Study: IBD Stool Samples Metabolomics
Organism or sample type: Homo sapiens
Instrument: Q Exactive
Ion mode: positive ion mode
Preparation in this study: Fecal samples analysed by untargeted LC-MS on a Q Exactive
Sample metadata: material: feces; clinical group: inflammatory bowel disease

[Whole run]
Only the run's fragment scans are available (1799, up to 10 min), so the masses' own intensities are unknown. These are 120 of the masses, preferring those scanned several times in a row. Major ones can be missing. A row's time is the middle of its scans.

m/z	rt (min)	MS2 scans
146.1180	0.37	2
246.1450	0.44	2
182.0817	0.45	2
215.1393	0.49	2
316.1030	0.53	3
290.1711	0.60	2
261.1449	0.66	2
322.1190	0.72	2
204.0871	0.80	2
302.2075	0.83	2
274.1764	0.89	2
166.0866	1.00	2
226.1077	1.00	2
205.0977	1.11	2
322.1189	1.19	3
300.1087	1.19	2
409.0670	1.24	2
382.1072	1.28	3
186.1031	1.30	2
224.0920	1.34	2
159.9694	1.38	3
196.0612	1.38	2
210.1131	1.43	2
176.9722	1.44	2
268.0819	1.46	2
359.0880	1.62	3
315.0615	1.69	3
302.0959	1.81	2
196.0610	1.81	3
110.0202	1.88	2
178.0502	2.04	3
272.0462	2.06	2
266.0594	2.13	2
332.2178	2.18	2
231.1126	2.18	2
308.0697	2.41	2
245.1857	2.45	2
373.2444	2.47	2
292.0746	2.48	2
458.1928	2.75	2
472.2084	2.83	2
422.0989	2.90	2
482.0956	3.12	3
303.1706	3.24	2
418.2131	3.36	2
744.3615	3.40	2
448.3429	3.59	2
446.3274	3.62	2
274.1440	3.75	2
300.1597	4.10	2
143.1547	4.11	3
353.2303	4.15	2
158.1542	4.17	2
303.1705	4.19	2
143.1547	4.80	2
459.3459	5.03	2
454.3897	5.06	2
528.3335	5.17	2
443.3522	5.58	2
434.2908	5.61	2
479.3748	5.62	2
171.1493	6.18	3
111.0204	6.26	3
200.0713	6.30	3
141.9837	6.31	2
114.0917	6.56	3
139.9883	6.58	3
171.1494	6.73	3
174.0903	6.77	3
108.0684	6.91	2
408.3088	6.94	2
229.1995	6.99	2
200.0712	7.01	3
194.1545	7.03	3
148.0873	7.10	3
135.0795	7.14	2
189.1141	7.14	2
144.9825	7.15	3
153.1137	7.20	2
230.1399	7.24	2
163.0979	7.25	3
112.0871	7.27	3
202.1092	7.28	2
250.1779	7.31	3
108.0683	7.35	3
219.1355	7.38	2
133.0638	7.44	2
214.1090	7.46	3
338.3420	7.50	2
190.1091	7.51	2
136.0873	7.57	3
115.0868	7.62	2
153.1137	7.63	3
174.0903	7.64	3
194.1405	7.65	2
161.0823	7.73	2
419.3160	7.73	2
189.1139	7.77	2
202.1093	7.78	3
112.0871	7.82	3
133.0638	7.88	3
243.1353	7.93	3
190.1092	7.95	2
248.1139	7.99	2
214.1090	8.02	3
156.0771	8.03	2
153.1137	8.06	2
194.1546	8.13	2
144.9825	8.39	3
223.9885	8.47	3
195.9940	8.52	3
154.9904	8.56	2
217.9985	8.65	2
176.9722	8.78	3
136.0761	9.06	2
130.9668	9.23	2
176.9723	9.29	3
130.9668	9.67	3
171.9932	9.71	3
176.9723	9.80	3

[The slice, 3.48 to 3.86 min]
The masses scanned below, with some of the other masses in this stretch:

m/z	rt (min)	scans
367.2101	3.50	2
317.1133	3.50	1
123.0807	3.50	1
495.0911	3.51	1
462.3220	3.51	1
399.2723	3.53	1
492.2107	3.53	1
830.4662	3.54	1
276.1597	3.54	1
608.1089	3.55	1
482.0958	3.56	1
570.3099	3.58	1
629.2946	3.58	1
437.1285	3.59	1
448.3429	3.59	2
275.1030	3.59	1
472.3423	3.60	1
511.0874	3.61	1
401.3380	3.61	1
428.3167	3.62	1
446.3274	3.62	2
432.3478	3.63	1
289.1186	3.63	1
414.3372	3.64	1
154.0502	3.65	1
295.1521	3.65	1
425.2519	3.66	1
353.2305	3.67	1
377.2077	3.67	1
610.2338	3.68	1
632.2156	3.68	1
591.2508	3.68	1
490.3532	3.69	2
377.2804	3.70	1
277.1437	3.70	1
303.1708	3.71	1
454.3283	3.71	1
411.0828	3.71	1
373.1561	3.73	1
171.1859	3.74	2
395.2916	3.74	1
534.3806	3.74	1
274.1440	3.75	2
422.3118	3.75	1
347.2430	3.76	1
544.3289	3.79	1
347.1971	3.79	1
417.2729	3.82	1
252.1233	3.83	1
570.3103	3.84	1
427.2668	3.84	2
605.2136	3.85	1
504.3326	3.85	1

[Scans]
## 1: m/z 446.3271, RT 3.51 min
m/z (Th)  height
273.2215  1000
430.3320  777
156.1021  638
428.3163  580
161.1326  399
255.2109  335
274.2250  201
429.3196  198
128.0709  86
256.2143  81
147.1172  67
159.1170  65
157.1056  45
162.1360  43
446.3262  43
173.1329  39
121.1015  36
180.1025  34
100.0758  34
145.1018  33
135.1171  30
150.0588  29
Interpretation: The ion is C27H44NO4+. Estimated probability 1.00. Likely class: Steroids and steroid derivatives.

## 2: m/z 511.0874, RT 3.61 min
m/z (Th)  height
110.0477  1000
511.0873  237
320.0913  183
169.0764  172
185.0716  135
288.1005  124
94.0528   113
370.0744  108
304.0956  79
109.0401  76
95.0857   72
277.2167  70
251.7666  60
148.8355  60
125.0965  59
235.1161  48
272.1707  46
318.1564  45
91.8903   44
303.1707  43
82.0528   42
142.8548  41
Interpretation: By mass alone: 125.0965 C8H13O+, 109.0401 C5H5N2O+, 95.0857 C7H11+. No formula scored well. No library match.

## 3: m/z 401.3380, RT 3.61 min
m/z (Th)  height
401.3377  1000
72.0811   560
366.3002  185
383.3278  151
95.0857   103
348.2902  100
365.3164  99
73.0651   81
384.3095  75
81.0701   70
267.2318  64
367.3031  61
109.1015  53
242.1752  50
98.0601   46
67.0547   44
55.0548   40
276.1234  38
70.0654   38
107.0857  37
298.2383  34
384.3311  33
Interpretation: Peaks explained: 366.3002 C22H40NO3+, 72.0811 C4H10N+. Ion C22H45N2O4+, likely [M+H]+ of C22H44N2O4; structure open. Estimated probability 0.96.

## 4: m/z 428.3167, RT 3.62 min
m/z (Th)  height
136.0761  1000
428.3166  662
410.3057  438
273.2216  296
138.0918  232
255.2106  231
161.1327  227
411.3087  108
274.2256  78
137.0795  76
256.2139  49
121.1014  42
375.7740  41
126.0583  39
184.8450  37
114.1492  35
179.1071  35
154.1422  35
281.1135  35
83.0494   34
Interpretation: Peaks explained: 410.3057 C27H40NO2+, 136.0761 C8H10NO+. Ion C27H42NO3+, likely [M+H]+ of C27H41NO3; structure open. Estimated probability 0.92. Likely class: Steroids and steroid derivatives.
Ranked candidates for C27H41NO3 [M+H]+:
  Cc1cnc(C(C)C2C(O)CC3C4CCC5CC(O)CCC5(C)C4CCC32C)c(O)c1 (in silico) (17%)
  none of these (83%)

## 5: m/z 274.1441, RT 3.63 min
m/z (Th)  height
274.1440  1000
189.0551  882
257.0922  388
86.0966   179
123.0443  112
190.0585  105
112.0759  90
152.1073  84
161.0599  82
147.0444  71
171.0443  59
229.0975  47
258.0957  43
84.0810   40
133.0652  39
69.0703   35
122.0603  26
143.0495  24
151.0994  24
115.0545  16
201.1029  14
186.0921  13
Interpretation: Tentatively O=C(C=CC=Cc1ccc(O)c(O)c1)N1CCCCC1 (C16H19NO3, [M+H]+). Estimated probability 0.64.
Ranked candidates for C16H19NO3 [M+H]+:
  O=C(C=CC=Cc1ccc(O)c(O)c1)N1CCCCC1 (64%)
  none of these (36%)

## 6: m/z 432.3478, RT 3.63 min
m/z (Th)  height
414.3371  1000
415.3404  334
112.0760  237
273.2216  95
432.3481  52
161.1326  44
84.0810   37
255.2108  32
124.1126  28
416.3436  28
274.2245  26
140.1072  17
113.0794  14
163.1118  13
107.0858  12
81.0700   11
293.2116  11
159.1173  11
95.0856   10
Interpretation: Precursor loses H2O to 414.3371. Peaks explained: 414.3371 C27H44NO2+, 273.2216 C19H29O+, 161.1326 C12H17+, 112.0760 C6H10NO+. Tentatively CC1CNC2C(C)C3C(CC4C5CCC6CC(O)CCC6(C)C5CCC43C)OC2(O)C1 or a related isomer (C27H45NO3, [M+H]+). Estimated probability 0.51. Likely class: Steroids and steroid derivatives.
Ranked candidates for C27H45NO3 [M+H]+:
  CC1CNC2C(C)C3C(CC4C5CCC6CC(O)CCC6(C)C5CCC43C)OC2(O)C1 (35%)
  CC1CNC2(CC1O)OC1CC3C4CCC5CC(O)CCC5(C)C4CCC3(C)C1C2C (6%)
  Peimine, CC1CCC2N(C1)CC1C3CC4C(CC(O)C5CC(O)CCC54C)C3CCC1C2(C)O (3%)
  none of these (56%)

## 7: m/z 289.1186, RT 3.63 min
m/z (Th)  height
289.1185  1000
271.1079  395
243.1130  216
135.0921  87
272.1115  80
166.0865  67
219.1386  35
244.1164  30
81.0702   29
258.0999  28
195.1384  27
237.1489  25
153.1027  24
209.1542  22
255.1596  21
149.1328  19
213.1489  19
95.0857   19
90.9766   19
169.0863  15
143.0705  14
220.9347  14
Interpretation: Ion C15H17N2O4+, likely [M+H]+ of C15H16N2O4; structure open. Estimated probability 0.94. Likely class: Organooxygen compounds.

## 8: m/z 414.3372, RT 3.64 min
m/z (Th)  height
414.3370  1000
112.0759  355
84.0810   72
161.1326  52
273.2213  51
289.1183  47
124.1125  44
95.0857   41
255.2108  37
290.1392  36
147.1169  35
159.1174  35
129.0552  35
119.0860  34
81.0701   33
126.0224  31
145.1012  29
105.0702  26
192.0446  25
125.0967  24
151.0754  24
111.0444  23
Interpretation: Appears at about the same time as scan 6, and the two masses fit one molecule, C27H45NO3, as [M+H]+ there and [M+H-H2O]+ here. So this ion is probably C27H44NO2+.
Ranked candidates for C27H43NO2 [M+H]+:
  CC1C=CC2(NC1)OC1CC3C4CCC5CC(O)CCC5(C)C4CCC3(C)C1C2C (in silico) (11%)
  CC1CNC2=C(C1)OC1CC3C4CCC5CC(O)CCC5(C)C4CCC3(C)C1C2C (6%)
  CC1CN=C(C(C)C2CCC3C4CCC5CC(O)CCC5(C)C4CCC23C)C(=O)C1 (5%)
  none of these (78%)

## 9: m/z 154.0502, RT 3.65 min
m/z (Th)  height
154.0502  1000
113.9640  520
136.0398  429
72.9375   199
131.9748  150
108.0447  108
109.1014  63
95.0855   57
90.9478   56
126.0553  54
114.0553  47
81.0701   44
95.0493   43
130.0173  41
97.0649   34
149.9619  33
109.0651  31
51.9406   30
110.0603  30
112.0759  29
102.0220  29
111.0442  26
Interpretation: Precursor loses H2O to 136.0398, CO to 126.0553, CH2O2 to 108.0447. Peaks explained: 136.0398 C7H6NO2+, 126.0553 C6H8NO2+, 108.0447 C6H6NO+. Ion C7H8NO3+, likely [M+H]+ of C7H7NO3; structure open.

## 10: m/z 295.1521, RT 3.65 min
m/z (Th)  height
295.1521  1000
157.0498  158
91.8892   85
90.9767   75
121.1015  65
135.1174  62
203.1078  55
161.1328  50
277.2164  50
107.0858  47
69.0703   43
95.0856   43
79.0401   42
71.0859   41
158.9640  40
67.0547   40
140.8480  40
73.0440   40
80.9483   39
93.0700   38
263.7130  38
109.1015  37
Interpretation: Tentative composition C14H24NaO5+. This ion alone may not settle the call. Estimated probability 0.67.

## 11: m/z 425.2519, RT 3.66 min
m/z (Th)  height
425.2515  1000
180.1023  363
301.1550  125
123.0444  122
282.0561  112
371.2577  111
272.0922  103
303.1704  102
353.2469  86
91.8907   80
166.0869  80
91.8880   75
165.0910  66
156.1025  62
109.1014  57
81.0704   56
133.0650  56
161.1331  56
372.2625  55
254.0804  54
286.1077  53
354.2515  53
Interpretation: Tentative composition C21H38NaO7+. This ion alone may not settle the call.

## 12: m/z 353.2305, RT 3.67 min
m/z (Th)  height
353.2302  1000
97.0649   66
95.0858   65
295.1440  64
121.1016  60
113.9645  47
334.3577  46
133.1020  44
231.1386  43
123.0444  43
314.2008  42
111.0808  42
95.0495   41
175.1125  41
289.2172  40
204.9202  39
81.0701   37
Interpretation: Tentative composition C18H34NaO5+. This scan alone may not settle the call. Estimated probability 0.70.

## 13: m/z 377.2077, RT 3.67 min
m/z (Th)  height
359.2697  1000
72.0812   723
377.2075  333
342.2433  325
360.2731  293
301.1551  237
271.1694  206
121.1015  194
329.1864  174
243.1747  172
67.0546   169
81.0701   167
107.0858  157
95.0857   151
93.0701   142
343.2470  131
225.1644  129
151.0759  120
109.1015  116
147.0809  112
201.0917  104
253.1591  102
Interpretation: By mass alone: 121.1015 C9H13+, 107.0858 C8H11+, 81.0701 C6H9+, 72.0812 C4H10N+, 67.0546 C5H7+. No formula scored well. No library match.

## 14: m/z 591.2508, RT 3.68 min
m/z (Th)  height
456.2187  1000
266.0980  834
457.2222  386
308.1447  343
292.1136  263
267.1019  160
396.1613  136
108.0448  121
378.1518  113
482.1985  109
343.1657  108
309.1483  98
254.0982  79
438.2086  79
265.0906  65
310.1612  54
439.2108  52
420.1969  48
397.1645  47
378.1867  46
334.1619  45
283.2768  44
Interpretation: Assigned ions: 378.1518 C23H21FNO3+, 343.1657 C19H23N2O4+, 266.0980 C17H13FNO+. Ion C33H36FN2O7+, likely [M+H]+ of C33H35FN2O7; structure open. Estimated probability 0.98. Likely class: Pyrroles.

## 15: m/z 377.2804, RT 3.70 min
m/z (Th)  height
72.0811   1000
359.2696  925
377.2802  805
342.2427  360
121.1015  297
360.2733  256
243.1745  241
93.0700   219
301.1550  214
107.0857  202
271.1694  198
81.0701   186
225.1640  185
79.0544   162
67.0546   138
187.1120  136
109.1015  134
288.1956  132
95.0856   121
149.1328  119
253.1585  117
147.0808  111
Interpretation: Fragment formulas: 359.2696 C22H35N2O2+, 72.0811 C4H10N+. The ion is C22H37N2O3+. Estimated probability 0.99.

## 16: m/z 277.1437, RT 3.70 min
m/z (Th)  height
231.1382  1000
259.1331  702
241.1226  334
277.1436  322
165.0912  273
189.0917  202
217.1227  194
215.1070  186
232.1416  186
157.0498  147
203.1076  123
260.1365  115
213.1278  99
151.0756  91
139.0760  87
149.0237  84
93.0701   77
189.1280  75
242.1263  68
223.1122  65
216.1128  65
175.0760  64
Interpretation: The ion is C16H21O4+. Estimated probability 0.99.
Ranked candidates:
  CC1=C(C)C(=O)C(CCC2(C)CCC(=O)O2)=C(C)C1=O as [M+H]+ (11%)
  CC(=CCC1=C(C)C(=O)C(C)=C(C)C1=O)CCC(=O)O as [M+H]+ (7%)
  Tocopheronic acid, CC1=C(C)C(=O)C(CCC(C)(O)CCC(=O)O)=C(C)C1=O as [M+H-H2O]+ (6%)
  none of these (76%)

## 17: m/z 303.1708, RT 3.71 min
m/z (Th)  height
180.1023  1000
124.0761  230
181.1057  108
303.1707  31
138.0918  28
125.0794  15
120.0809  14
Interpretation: Tentative composition C17H23N2O3+. Estimated probability 0.53.

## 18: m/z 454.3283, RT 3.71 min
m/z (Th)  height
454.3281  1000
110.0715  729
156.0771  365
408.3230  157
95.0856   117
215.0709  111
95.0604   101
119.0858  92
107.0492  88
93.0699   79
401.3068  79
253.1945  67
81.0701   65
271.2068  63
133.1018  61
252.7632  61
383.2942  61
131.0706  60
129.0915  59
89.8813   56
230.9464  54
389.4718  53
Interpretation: Appears at about the same time as scan 6, and together they fit one molecule, C27H45NO3, as [M+H]+ there and [M+Na]+ here. From this scan alone: Precursor loses CH2O2 to 408.3230. Tentative composition C24H44N3O5+. This scan alone may not settle the call. Estimated probability 0.88.

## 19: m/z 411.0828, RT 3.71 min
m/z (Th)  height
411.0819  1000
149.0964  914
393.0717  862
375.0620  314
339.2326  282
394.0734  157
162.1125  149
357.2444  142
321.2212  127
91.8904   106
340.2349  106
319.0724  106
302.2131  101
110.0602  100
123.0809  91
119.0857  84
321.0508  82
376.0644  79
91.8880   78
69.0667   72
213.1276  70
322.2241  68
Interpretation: Precursor loses H2O to 393.0717, 2 H2O to 375.0620. Tentative composition C20H15N2O8+.

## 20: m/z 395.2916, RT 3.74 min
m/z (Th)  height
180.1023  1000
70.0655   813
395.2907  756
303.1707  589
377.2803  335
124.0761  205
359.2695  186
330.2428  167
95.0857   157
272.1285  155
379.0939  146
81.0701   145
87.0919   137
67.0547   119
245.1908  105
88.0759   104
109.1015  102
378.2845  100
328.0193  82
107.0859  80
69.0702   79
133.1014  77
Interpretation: Precursor loses H2O to 377.2803. The ion is C22H39N2O4+. This scan alone may not settle the call. Estimated probability 0.95.

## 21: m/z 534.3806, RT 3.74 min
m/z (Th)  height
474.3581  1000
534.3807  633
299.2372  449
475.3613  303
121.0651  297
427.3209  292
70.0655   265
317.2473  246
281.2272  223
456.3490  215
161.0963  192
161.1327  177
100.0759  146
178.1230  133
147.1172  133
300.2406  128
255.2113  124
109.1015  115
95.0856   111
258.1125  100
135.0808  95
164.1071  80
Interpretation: Tentative composition C31H52NO6+. This scan alone may not settle the call. Estimated probability 0.71.

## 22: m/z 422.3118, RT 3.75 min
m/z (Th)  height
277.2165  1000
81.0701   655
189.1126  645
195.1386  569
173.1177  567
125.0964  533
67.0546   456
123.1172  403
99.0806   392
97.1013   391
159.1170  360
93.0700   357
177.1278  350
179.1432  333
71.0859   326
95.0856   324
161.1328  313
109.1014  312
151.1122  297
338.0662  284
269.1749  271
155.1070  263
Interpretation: Assigned ions: 277.2165 C18H29O2+, 195.1386 C12H19O2+, 189.1126 C9H17O4+, 81.0701 C6H9+. Likely the lipid MG 18:1;O3 (C21H40O7, [M+NH4]+). Estimated probability 0.84.

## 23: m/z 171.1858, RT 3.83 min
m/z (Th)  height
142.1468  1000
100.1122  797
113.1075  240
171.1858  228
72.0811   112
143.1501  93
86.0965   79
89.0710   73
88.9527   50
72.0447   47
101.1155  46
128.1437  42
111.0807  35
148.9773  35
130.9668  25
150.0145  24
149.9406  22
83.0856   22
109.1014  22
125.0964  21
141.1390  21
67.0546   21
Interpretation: Fragment formulas: 113.1075 C6H13N2+, 100.1122 C6H14N+, 86.0965 C5H12N+, 72.0811 C4H10N+. Ion C10H23N2+, likely [M+H]+ of C10H22N2; structure open. Estimated probability 0.89.
Ranked candidates for C10H22N2 [M+H]+:
  N,N,N',N'-tetraethylethene-1,2-diamine, CCN(C=CN(CC)CC)CC (17%)
  none of these (83%)

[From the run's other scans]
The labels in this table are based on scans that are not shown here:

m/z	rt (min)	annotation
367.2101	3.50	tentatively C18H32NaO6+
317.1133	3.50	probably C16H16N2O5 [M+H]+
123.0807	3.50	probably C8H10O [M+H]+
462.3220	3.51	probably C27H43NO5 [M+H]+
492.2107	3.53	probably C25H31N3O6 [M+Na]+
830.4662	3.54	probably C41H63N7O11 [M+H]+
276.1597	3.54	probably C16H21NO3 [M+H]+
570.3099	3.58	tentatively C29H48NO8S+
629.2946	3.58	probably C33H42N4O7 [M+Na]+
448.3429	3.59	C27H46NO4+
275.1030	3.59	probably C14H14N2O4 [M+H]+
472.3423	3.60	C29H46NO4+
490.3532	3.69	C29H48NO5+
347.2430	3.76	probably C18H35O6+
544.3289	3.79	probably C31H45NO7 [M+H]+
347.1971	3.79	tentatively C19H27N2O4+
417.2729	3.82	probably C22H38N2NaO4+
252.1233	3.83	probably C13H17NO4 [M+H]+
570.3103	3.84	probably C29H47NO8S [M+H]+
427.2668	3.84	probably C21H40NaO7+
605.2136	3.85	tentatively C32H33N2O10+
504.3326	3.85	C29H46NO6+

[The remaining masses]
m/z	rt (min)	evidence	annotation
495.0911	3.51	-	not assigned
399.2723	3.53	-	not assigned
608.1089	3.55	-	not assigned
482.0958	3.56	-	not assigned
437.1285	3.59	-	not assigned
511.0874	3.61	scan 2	not assigned
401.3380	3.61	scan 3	probably C22H44N2O4 [M+H]+
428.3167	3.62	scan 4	probably C27H41NO3 [M+H]+
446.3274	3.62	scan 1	C27H44NO4+
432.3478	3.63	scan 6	tentatively CC1CNC2C(C)C3C(CC4C5CCC6CC(O)CCC6(C)C5CCC43C)OC2(O)C1 or an isomer, C27H45NO3 [M+H]+
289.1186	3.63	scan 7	probably C15H16N2O4 [M+H]+
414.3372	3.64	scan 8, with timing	probably [M+H-H2O]+ of the molecule that gives 432.3478 (C27H45NO3)
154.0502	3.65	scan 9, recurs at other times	probably C7H7NO3 [M+H]+ (perhaps background, or a peak's tail)
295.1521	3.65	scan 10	tentatively C14H24NaO5+
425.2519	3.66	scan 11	tentatively C21H38NaO7+
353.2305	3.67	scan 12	tentatively C18H34NaO5+
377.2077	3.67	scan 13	not assigned
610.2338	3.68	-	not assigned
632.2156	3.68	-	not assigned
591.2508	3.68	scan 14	probably C33H35FN2O7 [M+H]+
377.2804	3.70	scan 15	C22H37N2O3+
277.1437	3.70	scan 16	C16H21O4+
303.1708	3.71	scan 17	tentatively C17H23N2O3+
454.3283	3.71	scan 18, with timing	tentatively C24H44N3O5+, though it may just be [M+Na]+ of the molecule that gives 432.3478 (C27H45NO3)
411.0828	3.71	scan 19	tentatively C20H15N2O8+
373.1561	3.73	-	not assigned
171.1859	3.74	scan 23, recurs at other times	probably C10H22N2 [M+H]+ (perhaps background, or a peak's tail)
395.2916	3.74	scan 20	probably C22H39N2O4+
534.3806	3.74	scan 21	tentatively C31H52NO6+
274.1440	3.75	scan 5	tentatively O=C(C=CC=Cc1ccc(O)c(O)c1)N1CCCCC1, C16H19NO3 [M+H]+
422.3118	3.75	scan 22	likely MG 18:1;O3, C21H40O7 [M+NH4]+

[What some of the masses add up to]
- At 3.63 min, 2 masses probably come from one molecule, tentatively CC1CNC2C(C)C3C(CC4C5CCC6CC(O)CCC6(C)C5CCC43C)OC2(O)C1 or an isomer (C27H45NO3): 432.3478 [M+H]+ and 414.3372 [M+H-H2O]+.